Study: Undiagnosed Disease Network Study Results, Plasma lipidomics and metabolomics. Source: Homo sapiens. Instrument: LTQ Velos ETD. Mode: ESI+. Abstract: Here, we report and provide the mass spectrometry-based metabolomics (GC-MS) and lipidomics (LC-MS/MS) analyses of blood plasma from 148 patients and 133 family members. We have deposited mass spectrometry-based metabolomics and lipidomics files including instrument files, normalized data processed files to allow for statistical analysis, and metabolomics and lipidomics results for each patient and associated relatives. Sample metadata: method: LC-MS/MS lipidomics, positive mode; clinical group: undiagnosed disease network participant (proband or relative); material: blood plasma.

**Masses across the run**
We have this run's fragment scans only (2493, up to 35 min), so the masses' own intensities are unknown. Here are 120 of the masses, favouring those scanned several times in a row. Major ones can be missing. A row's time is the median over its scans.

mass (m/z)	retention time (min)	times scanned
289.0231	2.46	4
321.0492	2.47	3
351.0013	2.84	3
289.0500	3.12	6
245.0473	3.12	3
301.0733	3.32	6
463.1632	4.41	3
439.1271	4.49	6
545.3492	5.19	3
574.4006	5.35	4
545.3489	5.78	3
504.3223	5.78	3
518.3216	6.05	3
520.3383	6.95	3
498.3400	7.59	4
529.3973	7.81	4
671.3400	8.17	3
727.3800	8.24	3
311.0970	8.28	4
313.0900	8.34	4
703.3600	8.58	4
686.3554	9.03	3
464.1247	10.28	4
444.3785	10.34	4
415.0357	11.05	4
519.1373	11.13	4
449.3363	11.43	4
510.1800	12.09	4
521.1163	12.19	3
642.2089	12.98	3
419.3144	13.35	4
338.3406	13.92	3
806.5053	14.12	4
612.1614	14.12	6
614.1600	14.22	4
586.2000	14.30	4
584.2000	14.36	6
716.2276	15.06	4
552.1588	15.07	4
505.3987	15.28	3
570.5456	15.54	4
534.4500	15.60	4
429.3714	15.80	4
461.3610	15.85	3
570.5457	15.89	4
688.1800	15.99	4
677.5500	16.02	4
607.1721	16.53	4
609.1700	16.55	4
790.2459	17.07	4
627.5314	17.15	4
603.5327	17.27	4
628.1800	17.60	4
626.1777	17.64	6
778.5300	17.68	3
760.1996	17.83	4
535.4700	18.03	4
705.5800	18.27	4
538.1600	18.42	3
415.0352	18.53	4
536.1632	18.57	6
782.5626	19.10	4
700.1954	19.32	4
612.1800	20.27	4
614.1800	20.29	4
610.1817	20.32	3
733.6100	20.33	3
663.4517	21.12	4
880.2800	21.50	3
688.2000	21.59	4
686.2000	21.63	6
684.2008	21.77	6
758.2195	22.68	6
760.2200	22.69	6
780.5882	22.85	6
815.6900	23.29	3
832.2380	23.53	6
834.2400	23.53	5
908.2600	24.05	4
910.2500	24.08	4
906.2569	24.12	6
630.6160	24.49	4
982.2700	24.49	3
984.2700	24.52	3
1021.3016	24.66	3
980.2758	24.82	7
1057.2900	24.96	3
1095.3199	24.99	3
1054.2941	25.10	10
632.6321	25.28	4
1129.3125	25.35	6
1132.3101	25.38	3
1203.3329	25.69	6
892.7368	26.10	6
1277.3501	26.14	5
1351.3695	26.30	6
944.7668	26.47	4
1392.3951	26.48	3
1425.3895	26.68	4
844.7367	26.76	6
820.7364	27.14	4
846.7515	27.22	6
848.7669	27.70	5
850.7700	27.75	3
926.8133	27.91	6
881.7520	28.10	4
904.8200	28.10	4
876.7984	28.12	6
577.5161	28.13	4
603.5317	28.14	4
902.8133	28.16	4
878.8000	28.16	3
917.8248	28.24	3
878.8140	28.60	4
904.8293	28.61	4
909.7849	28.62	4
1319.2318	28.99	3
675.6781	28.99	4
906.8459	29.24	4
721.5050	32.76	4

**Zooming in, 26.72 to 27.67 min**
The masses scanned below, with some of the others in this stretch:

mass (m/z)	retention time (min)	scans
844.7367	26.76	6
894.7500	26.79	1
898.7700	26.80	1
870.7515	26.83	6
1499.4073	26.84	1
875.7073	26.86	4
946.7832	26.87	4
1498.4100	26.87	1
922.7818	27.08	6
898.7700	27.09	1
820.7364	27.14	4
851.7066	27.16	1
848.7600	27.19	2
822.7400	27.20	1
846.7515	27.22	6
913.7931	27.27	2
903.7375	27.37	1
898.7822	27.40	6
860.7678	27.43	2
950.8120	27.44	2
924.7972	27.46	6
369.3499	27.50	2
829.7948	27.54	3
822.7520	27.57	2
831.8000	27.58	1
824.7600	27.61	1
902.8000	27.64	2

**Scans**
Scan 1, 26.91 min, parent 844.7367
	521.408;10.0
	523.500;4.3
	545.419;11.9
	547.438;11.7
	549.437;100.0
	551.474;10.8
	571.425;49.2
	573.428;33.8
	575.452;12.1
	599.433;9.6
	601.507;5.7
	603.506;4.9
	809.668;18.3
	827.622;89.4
Tentative composition C53H98NO6+. Some main peaks are unassigned, so the spectrum may be mixed.

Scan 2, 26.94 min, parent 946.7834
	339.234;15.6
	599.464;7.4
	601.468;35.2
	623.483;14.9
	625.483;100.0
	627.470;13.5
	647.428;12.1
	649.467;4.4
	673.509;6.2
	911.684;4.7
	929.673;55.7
Composition C61H104NO6+; not identified further. Class: Glycerolipids.
Annotated peaks:
  625.483 C40H65O5+
  601.468 C37H63NO5+•
  599.464 C38H63O5+

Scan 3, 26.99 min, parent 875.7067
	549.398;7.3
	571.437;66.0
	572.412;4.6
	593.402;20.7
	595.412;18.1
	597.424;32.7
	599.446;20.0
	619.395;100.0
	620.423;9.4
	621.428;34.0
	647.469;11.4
Composition C55H96NaO6+; not identified further. A better scan would help confirm this.

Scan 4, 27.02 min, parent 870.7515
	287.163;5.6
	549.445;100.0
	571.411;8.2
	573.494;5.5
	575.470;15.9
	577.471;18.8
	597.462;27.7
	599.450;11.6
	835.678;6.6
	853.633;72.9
Tentative composition C55H100NO6+. Some main peaks are unassigned, so the spectrum may be mixed.

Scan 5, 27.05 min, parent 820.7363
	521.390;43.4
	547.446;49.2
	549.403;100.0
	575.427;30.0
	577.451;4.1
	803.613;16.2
Composition C51H98NO6+; not identified further. A better scan would help confirm this. Some main peaks are unassigned, so the spectrum may be mixed.

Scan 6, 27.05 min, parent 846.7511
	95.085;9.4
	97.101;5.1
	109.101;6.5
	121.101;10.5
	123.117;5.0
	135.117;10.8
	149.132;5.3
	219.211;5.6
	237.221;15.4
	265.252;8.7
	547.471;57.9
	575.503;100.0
Lipid: TG 50:3 (C53H96O6, [M+NH4]+).
Annotated peaks:
  575.503 C37H67O4+
  547.471 C35H63O4+
  265.252 C18H33O+
  237.221 C16H29O+
  219.211 C16H27+
  149.132 C11H17+
  135.117 C10H15+
  123.117 C9H15+
  121.101 C9H13+
  109.101 C8H13+
  97.101 C7H13+
  95.085 C7H11+

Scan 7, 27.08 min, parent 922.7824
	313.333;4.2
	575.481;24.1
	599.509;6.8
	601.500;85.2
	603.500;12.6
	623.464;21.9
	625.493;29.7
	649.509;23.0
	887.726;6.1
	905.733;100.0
Tentative composition C59H104NO6+. Some main peaks are unassigned, so the spectrum may be mixed.

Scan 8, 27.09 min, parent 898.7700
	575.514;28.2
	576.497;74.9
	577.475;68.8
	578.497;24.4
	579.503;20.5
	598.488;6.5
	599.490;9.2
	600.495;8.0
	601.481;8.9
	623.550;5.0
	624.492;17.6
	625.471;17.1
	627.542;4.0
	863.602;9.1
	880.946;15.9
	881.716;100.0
Tentative composition C57H102NO6+. What was isolated is the M+2 isotope of that ion.

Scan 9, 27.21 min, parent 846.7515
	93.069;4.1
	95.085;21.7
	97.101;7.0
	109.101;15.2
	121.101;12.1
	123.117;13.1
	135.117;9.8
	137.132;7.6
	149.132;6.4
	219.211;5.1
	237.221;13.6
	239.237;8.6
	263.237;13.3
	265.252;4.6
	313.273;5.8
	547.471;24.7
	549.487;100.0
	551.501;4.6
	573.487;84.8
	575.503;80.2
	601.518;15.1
Level 3: TG 50:3 | C53H96O6 | [M+NH4]+. Sum composition; the individual chains are not resolved.
Annotated peaks:
  601.518 C39H69O4+
  575.503 C37H67O4+
  573.487 C37H65O4+
  551.501 C35H67O4+
  549.487 C35H65O4+
  547.471 C35H63O4+
  313.273 C19H37O3+
  265.252 C18H33O+
  263.237 C18H31O+
  239.237 C16H31O+
  237.221 C16H29O+
  219.211 C16H27+
  149.132 C11H17+
  137.132 C10H17+
  135.117 C10H15+
  123.117 C9H15+
  121.101 C9H13+
  109.101 C8H13+
  97.101 C7H13+
  95.085 C7H11+
  93.069 C7H9+

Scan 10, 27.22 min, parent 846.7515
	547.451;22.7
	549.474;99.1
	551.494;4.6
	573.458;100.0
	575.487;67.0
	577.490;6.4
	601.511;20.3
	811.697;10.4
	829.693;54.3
Tentative composition C53H100NO6+.

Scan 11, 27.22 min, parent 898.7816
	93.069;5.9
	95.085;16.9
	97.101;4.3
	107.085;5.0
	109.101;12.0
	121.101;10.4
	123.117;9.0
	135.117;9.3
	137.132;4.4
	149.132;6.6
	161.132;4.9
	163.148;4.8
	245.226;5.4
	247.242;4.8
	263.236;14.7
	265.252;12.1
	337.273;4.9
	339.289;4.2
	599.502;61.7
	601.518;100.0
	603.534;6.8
Lipid: TG 54:5 (C57H100O6, [M+NH4]+).
Annotated peaks:
  603.534 C39H71O4+
  601.518 C39H69O4+
  599.502 C39H67O4+
  339.289 C21H39O3+
  337.273 C21H37O3+
  265.252 C18H33O+
  263.236 C18H31O+
  247.242 C18H31+
  245.226 C18H29+
  163.148 C12H19+
  161.132 C12H17+
  149.132 C11H17+
  137.132 C10H17+
  135.117 C10H15+
  123.117 C9H15+
  121.101 C9H13+
  109.101 C8H13+
  107.085 C8H11+
  97.101 C7H13+
  95.085 C7H11+
  93.069 C7H9+

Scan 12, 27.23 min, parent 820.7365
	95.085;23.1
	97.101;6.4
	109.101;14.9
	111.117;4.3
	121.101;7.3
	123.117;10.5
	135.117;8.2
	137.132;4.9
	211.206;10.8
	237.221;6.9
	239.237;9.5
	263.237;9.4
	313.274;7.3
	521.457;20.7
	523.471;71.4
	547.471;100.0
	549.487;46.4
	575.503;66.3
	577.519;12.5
triacylglycerol; TG 48:2; C51H94O6; [M+NH4]+.
Annotated peaks:
  577.519 C37H69O4+
  575.503 C37H67O4+
  549.487 C35H65O4+
  547.471 C35H63O4+
  523.471 C33H63O4+
  521.457 C33H61O4+
  313.274 C19H37O3+
  263.237 C18H31O+
  239.237 C16H31O+
  237.221 C16H29O+
  211.206 C14H27O+
  137.132 C10H17+
  135.117 C10H15+
  123.117 C9H15+
  121.101 C9H13+
  111.117 C8H15+
  109.101 C8H13+
  97.101 C7H13+
  95.085 C7H11+

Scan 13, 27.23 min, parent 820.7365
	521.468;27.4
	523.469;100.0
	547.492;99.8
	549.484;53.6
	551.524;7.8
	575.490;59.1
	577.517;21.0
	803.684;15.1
Composition C51H98NO6+; not identified further. Class: Glycerolipids.
Annotated peaks:
  577.517 C37H69O4+
  575.490 C36H65NO4+•
  547.492 C32H67O6+
  523.469 C33H63O4+

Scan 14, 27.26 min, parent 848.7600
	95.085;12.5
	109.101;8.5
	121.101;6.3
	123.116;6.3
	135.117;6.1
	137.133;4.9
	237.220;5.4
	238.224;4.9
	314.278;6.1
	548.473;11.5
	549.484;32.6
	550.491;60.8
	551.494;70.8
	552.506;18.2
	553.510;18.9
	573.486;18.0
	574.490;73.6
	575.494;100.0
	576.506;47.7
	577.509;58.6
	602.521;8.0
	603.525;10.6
Composition C53H100NO6+; not identified further. What was isolated is the M+2 isotope of that ion.

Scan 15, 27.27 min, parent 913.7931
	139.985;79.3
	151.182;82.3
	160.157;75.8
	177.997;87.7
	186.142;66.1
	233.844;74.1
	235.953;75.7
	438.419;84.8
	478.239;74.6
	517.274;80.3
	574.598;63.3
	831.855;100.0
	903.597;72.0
Tentative composition C57H105N2O6+. Another ion of the same compound would help confirm this.

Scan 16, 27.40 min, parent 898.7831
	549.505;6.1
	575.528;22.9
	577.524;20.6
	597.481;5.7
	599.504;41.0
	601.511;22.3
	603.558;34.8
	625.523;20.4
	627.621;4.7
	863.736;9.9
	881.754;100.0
Composition C57H104NO6+; not identified further.

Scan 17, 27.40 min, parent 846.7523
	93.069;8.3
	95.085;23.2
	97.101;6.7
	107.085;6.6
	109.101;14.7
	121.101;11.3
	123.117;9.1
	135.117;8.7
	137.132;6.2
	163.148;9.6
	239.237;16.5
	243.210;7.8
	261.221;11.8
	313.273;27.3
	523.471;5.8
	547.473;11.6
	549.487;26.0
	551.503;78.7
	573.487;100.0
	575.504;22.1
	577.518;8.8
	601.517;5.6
[M+NH4]+ of TG 50:3, C53H96O6 (rule-based lipid annotation).
Annotated peaks:
  601.517 C39H69O4+
  577.518 C37H69O4+
  575.504 C37H67O4+
  573.487 C37H65O4+
  551.503 C35H67O4+
  549.487 C35H65O4+
  547.473 C35H63O4+
  523.471 C33H63O4+
  313.273 C19H37O3+
  261.221 C18H29O+
  243.210 C18H27+
  239.237 C16H31O+
  163.148 C12H19+
  137.132 C10H17+
  135.117 C10H15+
  123.117 C9H15+
  121.101 C9H13+
  109.101 C8H13+
  107.085 C8H11+
  97.101 C7H13+
  95.085 C7H11+
  93.069 C7H9+

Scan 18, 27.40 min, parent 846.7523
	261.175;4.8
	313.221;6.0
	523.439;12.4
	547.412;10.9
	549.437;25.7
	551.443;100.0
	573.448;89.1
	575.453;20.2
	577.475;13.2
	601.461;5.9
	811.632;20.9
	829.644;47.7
Tentative composition C53H100NO6+. Some main peaks are unassigned, so the spectrum may be mixed.

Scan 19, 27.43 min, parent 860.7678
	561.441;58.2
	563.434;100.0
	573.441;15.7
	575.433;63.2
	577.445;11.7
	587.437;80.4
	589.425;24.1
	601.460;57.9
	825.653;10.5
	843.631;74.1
Composition C54H102NO6+; not identified further. A better scan would help confirm this. Some main peaks are unassigned, so the spectrum may be mixed.

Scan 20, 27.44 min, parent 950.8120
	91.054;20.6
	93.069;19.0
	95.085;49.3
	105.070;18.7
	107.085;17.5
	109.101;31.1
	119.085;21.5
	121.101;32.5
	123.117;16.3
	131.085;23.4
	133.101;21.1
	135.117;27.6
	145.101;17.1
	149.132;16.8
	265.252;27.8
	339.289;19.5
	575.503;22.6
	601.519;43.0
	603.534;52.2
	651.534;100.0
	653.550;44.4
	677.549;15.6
Level 3: TG 58:7 | C61H104O6 | [M+NH4]+.
Annotated peaks:
  677.549 C45H73O4+
  653.550 C43H73O4+
  651.534 C43H71O4+
  603.534 C39H71O4+
  601.519 C39H69O4+
  575.503 C37H67O4+
  339.289 C21H39O3+
  265.252 C18H33O+
  149.132 C11H17+
  145.101 C11H13+
  135.117 C10H15+
  133.101 C10H13+
  131.085 C10H11+
  123.117 C9H15+
  121.101 C9H13+
  119.085 C9H11+
  109.101 C8H13+
  107.085 C8H11+
  105.070 C8H9+
  95.085 C7H11+
  93.069 C7H9+
  91.054 C7H7+

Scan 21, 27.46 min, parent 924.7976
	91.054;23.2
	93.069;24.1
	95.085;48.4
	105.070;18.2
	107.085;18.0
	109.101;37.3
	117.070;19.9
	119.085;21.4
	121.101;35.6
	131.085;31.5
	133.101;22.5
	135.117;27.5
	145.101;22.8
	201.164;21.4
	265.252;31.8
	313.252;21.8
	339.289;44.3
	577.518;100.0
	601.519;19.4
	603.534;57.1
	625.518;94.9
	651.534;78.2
Lipid: TG 56:6 (C59H102O6, [M+NH4]+).
Annotated peaks:
  651.534 C43H71O4+
  625.518 C41H69O4+
  603.534 C39H71O4+
  601.519 C39H69O4+
  577.518 C37H69O4+
  339.289 C21H39O3+
  313.252 C22H33O+
  265.252 C18H33O+
  201.164 C15H21+
  145.101 C11H13+
  135.117 C10H15+
  133.101 C10H13+
  131.085 C10H11+
  121.101 C9H13+
  119.085 C9H11+
  117.070 C9H9+
  109.101 C8H13+
  107.085 C8H11+
  105.070 C8H9+
  95.085 C7H11+
  93.069 C7H9+
  91.054 C7H7+

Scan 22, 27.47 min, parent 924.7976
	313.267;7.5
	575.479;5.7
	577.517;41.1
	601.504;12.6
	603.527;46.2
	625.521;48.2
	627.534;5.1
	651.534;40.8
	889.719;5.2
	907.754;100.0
[M+NH4]+ of TG 56:6, C59H102O6 (rule-based lipid annotation).
Annotated peaks:
  651.534 C43H71O4+
  627.534 C41H71O4+
  601.504 C38H67NO4+•
  577.517 C37H69O4+

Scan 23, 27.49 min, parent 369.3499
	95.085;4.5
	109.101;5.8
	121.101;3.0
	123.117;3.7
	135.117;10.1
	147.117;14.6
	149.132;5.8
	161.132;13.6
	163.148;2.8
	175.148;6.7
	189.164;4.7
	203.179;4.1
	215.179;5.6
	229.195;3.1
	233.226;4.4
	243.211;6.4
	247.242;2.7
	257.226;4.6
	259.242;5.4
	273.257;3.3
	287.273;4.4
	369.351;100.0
Composition C27H45+; not identified further. Class: Steroids and steroid derivatives.
Annotated peaks:
  369.351 C27H45+ precursor
  287.273 C21H35+ (C6H10 lost)
  273.257 C20H33+ (C7H12 lost)
  259.242 C19H31+
  257.226 C19H29+
  247.242 C18H31+
  243.211 C18H27+
  233.226 C17H29+
  229.195 C17H25+
  215.179 C16H23+
  203.179 C15H23+
  189.164 C14H21+
  175.148 C13H19+
  163.148 C12H19+
  161.132 C12H17+
  149.132 C11H17+
  147.117 C11H15+
  135.117 C10H15+
  123.117 C9H15+
  121.101 C9H13+
  109.101 C8H13+
  95.085 C7H11+

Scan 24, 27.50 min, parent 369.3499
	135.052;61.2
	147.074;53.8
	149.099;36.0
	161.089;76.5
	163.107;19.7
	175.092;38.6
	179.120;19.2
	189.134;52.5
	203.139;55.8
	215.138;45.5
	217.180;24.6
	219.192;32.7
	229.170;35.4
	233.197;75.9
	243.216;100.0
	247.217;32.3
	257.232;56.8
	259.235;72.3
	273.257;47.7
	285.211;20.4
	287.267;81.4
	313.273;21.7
Tentative composition C27H45+. A better scan would help confirm this. Some main peaks are unassigned, so the spectrum may be mixed.

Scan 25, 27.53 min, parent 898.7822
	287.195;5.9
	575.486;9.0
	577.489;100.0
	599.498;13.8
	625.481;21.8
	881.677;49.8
Tentative composition C57H104NO6+. Some main peaks are unassigned, so the spectrum may be mixed.

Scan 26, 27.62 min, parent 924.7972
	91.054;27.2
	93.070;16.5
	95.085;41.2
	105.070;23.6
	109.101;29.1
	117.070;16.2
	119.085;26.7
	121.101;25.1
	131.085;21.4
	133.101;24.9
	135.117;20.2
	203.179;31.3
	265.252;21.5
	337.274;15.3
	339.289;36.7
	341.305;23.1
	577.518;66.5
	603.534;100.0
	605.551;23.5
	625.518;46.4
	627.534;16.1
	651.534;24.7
Lipid: TG 56:6 (C59H102O6, [M+NH4]+).
Annotated peaks:
  651.534 C43H71O4+
  627.534 C41H71O4+
  625.518 C41H69O4+
  605.551 C39H73O4+
  603.534 C39H71O4+
  577.518 C37H69O4+
  341.305 C21H41O3+
  339.289 C21H39O3+
  337.274 C21H37O3+
  265.252 C18H33O+
  203.179 C15H23+
  135.117 C10H15+
  133.101 C10H13+
  131.085 C10H11+
  121.101 C9H13+
  119.085 C9H11+
  117.070 C9H9+
  109.101 C8H13+
  105.070 C8H9+
  95.085 C7H11+
  93.070 C7H9+
  91.054 C7H7+

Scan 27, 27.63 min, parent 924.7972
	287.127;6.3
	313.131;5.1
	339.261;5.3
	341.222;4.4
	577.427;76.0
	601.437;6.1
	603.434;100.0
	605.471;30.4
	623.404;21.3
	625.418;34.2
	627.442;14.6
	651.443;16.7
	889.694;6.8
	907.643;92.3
Tentative composition C59H106NO6+. A better scan would help confirm this. Some main peaks are unassigned, so the spectrum may be mixed.

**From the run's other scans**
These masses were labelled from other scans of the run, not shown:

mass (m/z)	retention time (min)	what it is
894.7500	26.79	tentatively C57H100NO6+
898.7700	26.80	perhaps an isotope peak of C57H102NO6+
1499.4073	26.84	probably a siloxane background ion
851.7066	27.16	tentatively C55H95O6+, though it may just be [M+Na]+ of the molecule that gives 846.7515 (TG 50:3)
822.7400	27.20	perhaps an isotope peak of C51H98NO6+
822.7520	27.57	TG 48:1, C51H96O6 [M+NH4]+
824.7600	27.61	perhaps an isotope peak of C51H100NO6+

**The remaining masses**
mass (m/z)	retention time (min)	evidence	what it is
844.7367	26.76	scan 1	tentatively C53H98NO6+ (the spectrum may be mixed)
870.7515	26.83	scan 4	tentatively C55H100NO6+ (the spectrum may be mixed)
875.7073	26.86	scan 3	probably C55H96NaO6+
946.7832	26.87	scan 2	C61H104NO6+
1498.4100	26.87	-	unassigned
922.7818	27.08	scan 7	tentatively C59H104NO6+ (the spectrum may be mixed)
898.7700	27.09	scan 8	perhaps an isotope peak of C57H102NO6+
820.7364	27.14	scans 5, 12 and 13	TG 48:2, C51H94O6 [M+NH4]+
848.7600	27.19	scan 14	perhaps an isotope peak of C53H100NO6+
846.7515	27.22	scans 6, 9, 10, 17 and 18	TG 50:3, C53H96O6 [M+NH4]+
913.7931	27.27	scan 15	tentatively C57H105N2O6+
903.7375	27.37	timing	probably [M+Na]+ of the molecule that gives 898.7822 (TG 54:5)
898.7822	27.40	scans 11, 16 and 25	TG 54:5, C57H100O6 [M+NH4]+
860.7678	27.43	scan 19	probably C54H102NO6+ (the spectrum may be mixed)
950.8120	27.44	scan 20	TG 58:7, C61H104O6 [M+NH4]+
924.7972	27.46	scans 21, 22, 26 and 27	TG 56:6, C59H102O6 [M+NH4]+
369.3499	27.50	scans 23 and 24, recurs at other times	C27H45+ (perhaps background, or a peak's tail)
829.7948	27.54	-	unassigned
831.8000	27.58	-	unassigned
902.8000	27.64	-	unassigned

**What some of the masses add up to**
- At 27.40 min, 2 masses probably come from one molecule, TG 54:5 (C57H100O6): 898.7822 [M+NH4]+ and 903.7375 [M+Na]+.